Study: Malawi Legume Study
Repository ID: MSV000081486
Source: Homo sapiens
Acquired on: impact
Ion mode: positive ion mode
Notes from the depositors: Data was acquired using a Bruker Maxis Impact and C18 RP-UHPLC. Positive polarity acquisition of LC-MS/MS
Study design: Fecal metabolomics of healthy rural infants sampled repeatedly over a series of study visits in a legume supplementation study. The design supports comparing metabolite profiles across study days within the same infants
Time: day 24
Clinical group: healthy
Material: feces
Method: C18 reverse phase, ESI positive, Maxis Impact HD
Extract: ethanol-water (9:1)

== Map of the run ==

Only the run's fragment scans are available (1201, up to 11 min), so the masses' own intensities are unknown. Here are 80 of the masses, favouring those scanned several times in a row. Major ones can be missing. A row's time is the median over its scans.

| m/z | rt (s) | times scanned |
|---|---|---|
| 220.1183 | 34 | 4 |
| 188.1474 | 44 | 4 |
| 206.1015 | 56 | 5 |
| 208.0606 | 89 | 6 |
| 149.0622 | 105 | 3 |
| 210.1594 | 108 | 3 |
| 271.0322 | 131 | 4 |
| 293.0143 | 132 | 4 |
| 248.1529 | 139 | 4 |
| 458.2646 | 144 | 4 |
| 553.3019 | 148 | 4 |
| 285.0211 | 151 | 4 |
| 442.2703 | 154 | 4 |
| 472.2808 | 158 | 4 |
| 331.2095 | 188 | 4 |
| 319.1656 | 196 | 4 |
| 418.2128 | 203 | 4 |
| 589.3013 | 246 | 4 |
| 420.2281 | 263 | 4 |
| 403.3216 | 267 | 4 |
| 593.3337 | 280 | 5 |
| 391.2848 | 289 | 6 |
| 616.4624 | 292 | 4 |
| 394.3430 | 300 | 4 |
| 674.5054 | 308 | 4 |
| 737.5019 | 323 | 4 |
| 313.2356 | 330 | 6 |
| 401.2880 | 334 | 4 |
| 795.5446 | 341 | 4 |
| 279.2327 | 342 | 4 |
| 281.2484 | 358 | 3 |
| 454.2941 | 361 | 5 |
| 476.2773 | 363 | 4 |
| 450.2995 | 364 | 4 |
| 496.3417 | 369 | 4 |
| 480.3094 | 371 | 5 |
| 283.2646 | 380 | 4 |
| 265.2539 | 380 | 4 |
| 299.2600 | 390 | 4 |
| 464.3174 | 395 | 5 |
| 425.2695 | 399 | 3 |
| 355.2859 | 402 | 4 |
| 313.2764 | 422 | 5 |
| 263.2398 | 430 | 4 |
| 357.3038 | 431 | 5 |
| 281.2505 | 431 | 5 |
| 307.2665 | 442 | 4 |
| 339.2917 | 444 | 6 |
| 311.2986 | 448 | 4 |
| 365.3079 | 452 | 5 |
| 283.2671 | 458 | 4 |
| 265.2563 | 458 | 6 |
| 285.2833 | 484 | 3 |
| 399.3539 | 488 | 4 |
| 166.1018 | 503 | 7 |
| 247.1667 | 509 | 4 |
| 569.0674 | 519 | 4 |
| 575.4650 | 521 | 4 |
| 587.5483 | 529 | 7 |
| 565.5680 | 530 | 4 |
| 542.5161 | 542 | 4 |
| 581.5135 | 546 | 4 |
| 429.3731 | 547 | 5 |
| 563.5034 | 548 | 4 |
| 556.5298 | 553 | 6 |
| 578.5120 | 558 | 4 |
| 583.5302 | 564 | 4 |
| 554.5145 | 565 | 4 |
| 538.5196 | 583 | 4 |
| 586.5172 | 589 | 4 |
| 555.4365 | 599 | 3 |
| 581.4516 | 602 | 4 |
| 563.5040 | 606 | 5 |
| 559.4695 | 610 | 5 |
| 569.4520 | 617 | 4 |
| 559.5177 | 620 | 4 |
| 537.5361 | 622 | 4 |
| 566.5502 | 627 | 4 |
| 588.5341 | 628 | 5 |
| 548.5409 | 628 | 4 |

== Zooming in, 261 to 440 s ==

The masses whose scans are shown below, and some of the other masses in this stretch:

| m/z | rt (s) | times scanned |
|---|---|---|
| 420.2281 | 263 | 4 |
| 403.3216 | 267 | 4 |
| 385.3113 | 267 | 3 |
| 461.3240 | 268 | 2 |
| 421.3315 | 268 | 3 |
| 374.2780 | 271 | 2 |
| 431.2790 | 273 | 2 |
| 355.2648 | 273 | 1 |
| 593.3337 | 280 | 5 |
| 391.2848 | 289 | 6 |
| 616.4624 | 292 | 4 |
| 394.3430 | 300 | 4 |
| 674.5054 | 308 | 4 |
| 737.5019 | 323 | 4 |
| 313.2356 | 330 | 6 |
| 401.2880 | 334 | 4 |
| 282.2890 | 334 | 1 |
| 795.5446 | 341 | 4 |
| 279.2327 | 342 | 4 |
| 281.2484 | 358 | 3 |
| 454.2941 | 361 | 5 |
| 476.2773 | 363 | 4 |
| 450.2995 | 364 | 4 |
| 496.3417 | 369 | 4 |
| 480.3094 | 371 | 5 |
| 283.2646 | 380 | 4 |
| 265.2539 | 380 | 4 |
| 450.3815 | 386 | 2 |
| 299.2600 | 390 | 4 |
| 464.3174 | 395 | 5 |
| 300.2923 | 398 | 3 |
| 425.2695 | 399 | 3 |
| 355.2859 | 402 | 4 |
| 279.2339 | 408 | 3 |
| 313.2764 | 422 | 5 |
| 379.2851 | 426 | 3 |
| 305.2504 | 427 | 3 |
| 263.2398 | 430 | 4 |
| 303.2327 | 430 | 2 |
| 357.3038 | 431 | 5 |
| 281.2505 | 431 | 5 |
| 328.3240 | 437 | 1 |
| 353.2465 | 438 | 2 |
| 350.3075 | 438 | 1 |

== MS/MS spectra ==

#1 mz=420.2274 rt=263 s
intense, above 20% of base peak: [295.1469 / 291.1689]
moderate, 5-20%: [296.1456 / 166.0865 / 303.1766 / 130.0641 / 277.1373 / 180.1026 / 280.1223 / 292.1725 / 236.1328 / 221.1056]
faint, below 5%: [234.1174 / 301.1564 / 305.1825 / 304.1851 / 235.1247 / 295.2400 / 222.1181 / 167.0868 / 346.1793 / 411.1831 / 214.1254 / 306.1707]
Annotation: Tentative composition C25H30N3O3+.
Peak assignments:
  166.0865 C9H12NO2+
  180.1026 C10H14NO2+
  235.1247 C16H15N2+
  296.1456 C22H18N+
  301.1564 C17H21N2O3+
  303.1766 C22H23O+

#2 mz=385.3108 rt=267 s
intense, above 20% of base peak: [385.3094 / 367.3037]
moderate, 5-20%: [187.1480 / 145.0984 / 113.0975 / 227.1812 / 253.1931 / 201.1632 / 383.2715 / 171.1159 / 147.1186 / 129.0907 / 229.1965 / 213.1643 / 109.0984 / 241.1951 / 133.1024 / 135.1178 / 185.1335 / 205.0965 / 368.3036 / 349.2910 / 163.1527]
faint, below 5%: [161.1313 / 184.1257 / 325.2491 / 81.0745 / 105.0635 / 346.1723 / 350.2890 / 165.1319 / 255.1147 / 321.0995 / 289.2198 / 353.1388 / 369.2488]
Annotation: Tentative composition C26H41O2+.

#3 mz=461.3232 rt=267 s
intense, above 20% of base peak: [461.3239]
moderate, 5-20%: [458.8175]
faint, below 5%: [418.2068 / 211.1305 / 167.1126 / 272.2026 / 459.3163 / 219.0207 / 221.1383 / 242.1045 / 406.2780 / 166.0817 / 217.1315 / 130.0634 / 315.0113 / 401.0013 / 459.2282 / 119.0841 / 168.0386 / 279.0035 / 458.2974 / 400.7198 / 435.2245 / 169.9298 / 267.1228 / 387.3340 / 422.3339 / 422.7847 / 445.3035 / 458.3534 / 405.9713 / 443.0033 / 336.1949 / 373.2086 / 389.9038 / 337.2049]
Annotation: Tentative composition C28H45O5+. A better scan would help confirm this.

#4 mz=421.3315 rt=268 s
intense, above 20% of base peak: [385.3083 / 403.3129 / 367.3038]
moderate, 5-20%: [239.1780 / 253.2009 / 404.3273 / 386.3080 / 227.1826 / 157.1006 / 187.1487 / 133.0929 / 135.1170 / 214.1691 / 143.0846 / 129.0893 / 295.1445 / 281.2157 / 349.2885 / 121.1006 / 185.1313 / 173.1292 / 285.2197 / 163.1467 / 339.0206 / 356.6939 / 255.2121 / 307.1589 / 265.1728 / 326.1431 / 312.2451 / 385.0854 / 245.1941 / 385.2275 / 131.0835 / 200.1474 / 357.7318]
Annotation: The ion is C26H45O4+. A better scan would help confirm this.

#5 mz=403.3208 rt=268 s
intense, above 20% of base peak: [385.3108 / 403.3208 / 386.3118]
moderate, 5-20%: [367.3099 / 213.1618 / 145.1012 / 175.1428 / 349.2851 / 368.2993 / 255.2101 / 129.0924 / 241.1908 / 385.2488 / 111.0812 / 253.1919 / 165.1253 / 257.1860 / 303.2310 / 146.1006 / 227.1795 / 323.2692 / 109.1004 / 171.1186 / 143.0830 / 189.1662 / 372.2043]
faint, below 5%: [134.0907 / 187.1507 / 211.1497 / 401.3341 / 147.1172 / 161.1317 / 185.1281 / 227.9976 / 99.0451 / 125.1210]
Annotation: Ion C26H43O3+, likely [M+H]+ of C26H42O3; structure open.
Peak assignments:
  99.0451 C5H7O2+
  109.1004 C8H13+
  111.0812 C7H11O+
  129.0924 C7H13O2+
  145.1012 C11H13+
  147.1172 C11H15+
  171.1186 C13H15+
  211.1497 C16H19+
  227.1795 C17H23+
  255.2101 C19H27+
  303.2310 C20H31O2+
  385.3108 C26H41O2+ loss of H2O
  403.3208 precursor

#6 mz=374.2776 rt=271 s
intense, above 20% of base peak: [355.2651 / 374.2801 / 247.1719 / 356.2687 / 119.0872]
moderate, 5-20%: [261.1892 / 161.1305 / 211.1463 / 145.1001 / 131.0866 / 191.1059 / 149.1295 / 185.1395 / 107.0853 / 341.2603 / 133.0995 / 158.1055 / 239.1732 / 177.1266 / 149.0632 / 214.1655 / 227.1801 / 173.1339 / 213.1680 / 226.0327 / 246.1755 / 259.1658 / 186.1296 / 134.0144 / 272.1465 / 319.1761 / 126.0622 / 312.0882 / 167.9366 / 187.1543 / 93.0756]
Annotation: Low-mass fragments fit 173.1339 C13H17+, 131.0866 C10H11+, 119.0872 C9H11+. Ranked ion formulas (unconfirmed): C22H36N3O2+ 0.18. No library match.

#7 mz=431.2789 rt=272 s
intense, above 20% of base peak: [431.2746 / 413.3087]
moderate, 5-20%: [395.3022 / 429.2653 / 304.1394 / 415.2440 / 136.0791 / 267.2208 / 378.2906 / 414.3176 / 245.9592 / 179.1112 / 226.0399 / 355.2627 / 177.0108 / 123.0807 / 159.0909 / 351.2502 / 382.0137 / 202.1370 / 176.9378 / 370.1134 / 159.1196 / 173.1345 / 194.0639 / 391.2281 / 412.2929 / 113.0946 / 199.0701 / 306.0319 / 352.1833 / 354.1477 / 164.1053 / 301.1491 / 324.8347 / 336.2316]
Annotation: The ion is C24H40NaO5+. A better scan would help confirm this.

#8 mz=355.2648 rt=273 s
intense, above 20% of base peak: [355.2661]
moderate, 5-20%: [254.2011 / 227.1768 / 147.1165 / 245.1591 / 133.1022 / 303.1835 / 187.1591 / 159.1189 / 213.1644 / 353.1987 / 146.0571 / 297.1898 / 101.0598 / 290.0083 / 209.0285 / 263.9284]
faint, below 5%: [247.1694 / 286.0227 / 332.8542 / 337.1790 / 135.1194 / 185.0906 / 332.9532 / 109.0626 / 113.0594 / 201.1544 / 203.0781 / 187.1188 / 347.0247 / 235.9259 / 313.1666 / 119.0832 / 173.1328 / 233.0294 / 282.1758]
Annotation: Tentative composition C24H35O2+.

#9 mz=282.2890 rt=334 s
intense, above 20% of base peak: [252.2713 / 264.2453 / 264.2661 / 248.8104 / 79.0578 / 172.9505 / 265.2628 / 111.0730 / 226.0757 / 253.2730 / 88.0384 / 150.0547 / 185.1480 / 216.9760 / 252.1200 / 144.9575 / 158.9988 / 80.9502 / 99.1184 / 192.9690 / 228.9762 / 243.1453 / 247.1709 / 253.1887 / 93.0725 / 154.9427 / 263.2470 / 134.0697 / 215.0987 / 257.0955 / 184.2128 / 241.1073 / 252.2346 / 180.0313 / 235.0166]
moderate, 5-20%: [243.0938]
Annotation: Precursor loses NH3 to 265.2628. Formula: undetermined. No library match.

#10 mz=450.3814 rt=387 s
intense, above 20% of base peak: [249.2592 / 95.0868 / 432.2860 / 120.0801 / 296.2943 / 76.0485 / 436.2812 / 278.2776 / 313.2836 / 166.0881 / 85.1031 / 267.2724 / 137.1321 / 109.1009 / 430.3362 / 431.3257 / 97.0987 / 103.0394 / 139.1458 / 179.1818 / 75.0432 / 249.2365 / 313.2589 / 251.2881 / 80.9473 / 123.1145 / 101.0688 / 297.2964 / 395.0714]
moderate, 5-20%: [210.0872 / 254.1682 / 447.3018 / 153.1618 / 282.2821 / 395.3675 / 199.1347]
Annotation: Low-mass fragments fit 166.0881 C9H12NO2+, 103.0394 C4H7O3+, 95.0868 C7H11+, 75.0432 C3H7O2+. Formula: undetermined. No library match.

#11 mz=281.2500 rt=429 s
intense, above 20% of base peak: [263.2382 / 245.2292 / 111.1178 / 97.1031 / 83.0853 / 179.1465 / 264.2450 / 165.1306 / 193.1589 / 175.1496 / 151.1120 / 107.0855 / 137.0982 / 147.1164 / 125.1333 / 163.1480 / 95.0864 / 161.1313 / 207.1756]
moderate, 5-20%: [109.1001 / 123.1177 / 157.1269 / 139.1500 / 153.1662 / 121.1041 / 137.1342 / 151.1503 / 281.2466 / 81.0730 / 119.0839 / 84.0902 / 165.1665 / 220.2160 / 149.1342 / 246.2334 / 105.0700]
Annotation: Tentatively the lipid FA 18:2 (C18H32O2, [M+H]+).
Peak assignments:
  83.0853 C6H11+
  95.0864 C7H11+
  105.0700 C8H9+
  107.0855 C8H11+
  111.1178 C8H15+
  123.1177 C9H15+
  125.1333 C9H17+
  137.1342 C10H17+
  147.1164 C11H15+
  149.1342 C11H17+
  151.1120 C10H15O+
  163.1480 C12H19+
  193.1589 C13H21O+ loss of C5H12O
  207.1756 C14H23O+ loss of C4H10O
  245.2292 C18H29+ loss of 2 H2O
  263.2382 C18H31O+ loss of H2O
  281.2466 precursor

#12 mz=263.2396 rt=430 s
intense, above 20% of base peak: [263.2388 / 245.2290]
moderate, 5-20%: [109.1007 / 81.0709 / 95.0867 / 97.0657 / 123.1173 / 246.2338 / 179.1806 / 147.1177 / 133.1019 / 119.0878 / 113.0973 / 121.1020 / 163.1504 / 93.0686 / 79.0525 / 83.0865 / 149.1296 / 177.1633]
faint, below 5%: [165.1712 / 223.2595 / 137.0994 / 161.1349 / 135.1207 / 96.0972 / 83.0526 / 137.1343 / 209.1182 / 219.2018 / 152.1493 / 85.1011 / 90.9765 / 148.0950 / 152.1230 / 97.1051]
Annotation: Appears at about the same time as scan 11, and the two masses fit one molecule, C18H32O2, as [M+H]+ there and [M+H-H2O]+ here. So this ion is probably C18H31O+.
Peak assignments:
  81.0709 C6H9+
  83.0865 C6H11+
  85.1011 C6H13+
  95.0867 C7H11+
  97.0657 C6H9O+
  109.1007 C8H13+
  113.0973 C7H13O+
  121.1020 C9H13+
  123.1173 C9H15+
  133.1019 C10H13+
  147.1177 C11H15+
  177.1633 C13H21+ loss of C5H10O
  179.1806 C13H23+ loss of C5H8O
  245.2290 C18H29+ loss of H2O
  263.2388 precursor

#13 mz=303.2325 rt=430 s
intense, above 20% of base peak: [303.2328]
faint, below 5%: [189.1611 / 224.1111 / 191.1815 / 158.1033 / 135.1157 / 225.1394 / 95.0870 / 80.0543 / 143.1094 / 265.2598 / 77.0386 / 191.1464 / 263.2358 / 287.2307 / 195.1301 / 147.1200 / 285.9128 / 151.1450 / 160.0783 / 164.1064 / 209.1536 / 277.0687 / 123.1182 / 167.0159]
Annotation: Elutes with scan 11, and together they fit one molecule, C18H32O2, as [M+H]+ there and [M+Na]+ here. From this scan alone: Tentative composition C20H31O2+.

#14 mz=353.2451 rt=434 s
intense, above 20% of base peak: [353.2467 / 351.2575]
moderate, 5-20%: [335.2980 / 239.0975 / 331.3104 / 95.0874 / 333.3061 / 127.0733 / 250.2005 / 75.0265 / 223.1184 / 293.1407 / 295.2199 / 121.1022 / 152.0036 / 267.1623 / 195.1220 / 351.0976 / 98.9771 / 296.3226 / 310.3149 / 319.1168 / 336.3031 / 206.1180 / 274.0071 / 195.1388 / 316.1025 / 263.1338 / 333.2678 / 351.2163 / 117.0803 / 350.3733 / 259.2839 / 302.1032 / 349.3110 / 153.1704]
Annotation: The ion is C22H34NaO2+. Another ion of the same compound would help confirm this.

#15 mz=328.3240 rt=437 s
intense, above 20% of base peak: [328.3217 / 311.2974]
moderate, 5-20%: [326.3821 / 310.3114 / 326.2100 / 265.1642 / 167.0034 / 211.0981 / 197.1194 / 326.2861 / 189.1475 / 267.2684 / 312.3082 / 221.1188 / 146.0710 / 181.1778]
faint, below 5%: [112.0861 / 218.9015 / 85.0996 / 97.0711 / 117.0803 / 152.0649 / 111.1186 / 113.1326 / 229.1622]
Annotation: The ion is C20H42NO2+. A better scan would help confirm this.

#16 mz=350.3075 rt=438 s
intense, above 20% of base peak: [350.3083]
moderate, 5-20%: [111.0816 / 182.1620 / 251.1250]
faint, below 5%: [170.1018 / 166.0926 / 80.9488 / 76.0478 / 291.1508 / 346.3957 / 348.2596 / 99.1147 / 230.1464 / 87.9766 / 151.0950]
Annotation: Tentative composition C22H40NO2+. A better scan would help confirm this.

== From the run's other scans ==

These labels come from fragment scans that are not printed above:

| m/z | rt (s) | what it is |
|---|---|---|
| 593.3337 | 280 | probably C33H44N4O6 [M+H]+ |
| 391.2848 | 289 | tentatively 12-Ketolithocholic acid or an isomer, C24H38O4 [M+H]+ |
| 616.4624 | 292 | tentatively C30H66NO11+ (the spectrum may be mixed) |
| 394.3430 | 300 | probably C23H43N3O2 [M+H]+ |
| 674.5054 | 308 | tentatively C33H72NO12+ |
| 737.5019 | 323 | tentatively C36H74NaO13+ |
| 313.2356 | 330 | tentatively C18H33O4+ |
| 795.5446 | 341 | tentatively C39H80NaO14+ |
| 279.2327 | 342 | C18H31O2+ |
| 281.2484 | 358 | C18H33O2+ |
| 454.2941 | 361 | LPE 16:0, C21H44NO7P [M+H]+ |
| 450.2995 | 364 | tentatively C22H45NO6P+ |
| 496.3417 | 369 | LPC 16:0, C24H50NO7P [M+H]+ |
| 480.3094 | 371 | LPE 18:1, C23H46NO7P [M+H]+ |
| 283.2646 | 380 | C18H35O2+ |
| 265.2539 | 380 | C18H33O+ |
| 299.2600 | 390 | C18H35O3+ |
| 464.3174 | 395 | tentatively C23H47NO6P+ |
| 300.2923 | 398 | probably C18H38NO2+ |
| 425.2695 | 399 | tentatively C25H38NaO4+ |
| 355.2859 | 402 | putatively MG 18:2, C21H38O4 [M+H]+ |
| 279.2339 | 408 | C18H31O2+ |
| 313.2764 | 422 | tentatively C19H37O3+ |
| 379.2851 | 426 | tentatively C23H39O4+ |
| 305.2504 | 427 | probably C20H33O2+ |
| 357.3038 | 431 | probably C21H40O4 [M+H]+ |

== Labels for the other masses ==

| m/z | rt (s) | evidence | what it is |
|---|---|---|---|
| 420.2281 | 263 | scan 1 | tentatively C25H30N3O3+ |
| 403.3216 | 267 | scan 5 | probably C26H42O3 [M+H]+ |
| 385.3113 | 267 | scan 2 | tentatively C26H41O2+ |
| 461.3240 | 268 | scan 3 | tentatively C28H45O5+ |
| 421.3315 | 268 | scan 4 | probably C26H45O4+ |
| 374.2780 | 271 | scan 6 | unknown |
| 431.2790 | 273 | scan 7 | probably C24H40NaO5+ |
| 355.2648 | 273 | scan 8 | tentatively C24H35O2+ |
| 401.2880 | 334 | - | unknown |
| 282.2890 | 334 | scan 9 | unknown |
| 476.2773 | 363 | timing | probably [M+Na]+ of the molecule that gives 454.2941 (LPE 16:0) |
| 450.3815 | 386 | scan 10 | unknown |
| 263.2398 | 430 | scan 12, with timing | probably [M+H-H2O]+ of the molecule that gives 281.2505 (tentatively FA 18:2) |
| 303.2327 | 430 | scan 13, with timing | tentatively C20H31O2+, though it may just be [M+Na]+ of the molecule that gives 281.2505 (tentatively FA 18:2) |
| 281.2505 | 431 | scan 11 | tentatively FA 18:2, C18H32O2 [M+H]+ |
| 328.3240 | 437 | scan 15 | probably C20H42NO2+ |
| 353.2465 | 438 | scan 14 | probably C22H34NaO2+ |
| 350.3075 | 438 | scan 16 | tentatively C22H40NO2+ |

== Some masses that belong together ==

- At 361 s, 2 masses probably come from one molecule, LPE 16:0 (C21H44NO7P): 454.2941 [M+H]+ and 476.2773 [M+Na]+.
- At 431 s, 2 masses probably come from one molecule, tentatively FA 18:2 (C18H32O2): 281.2505 [M+H]+ and 263.2398 [M+H-H2O]+.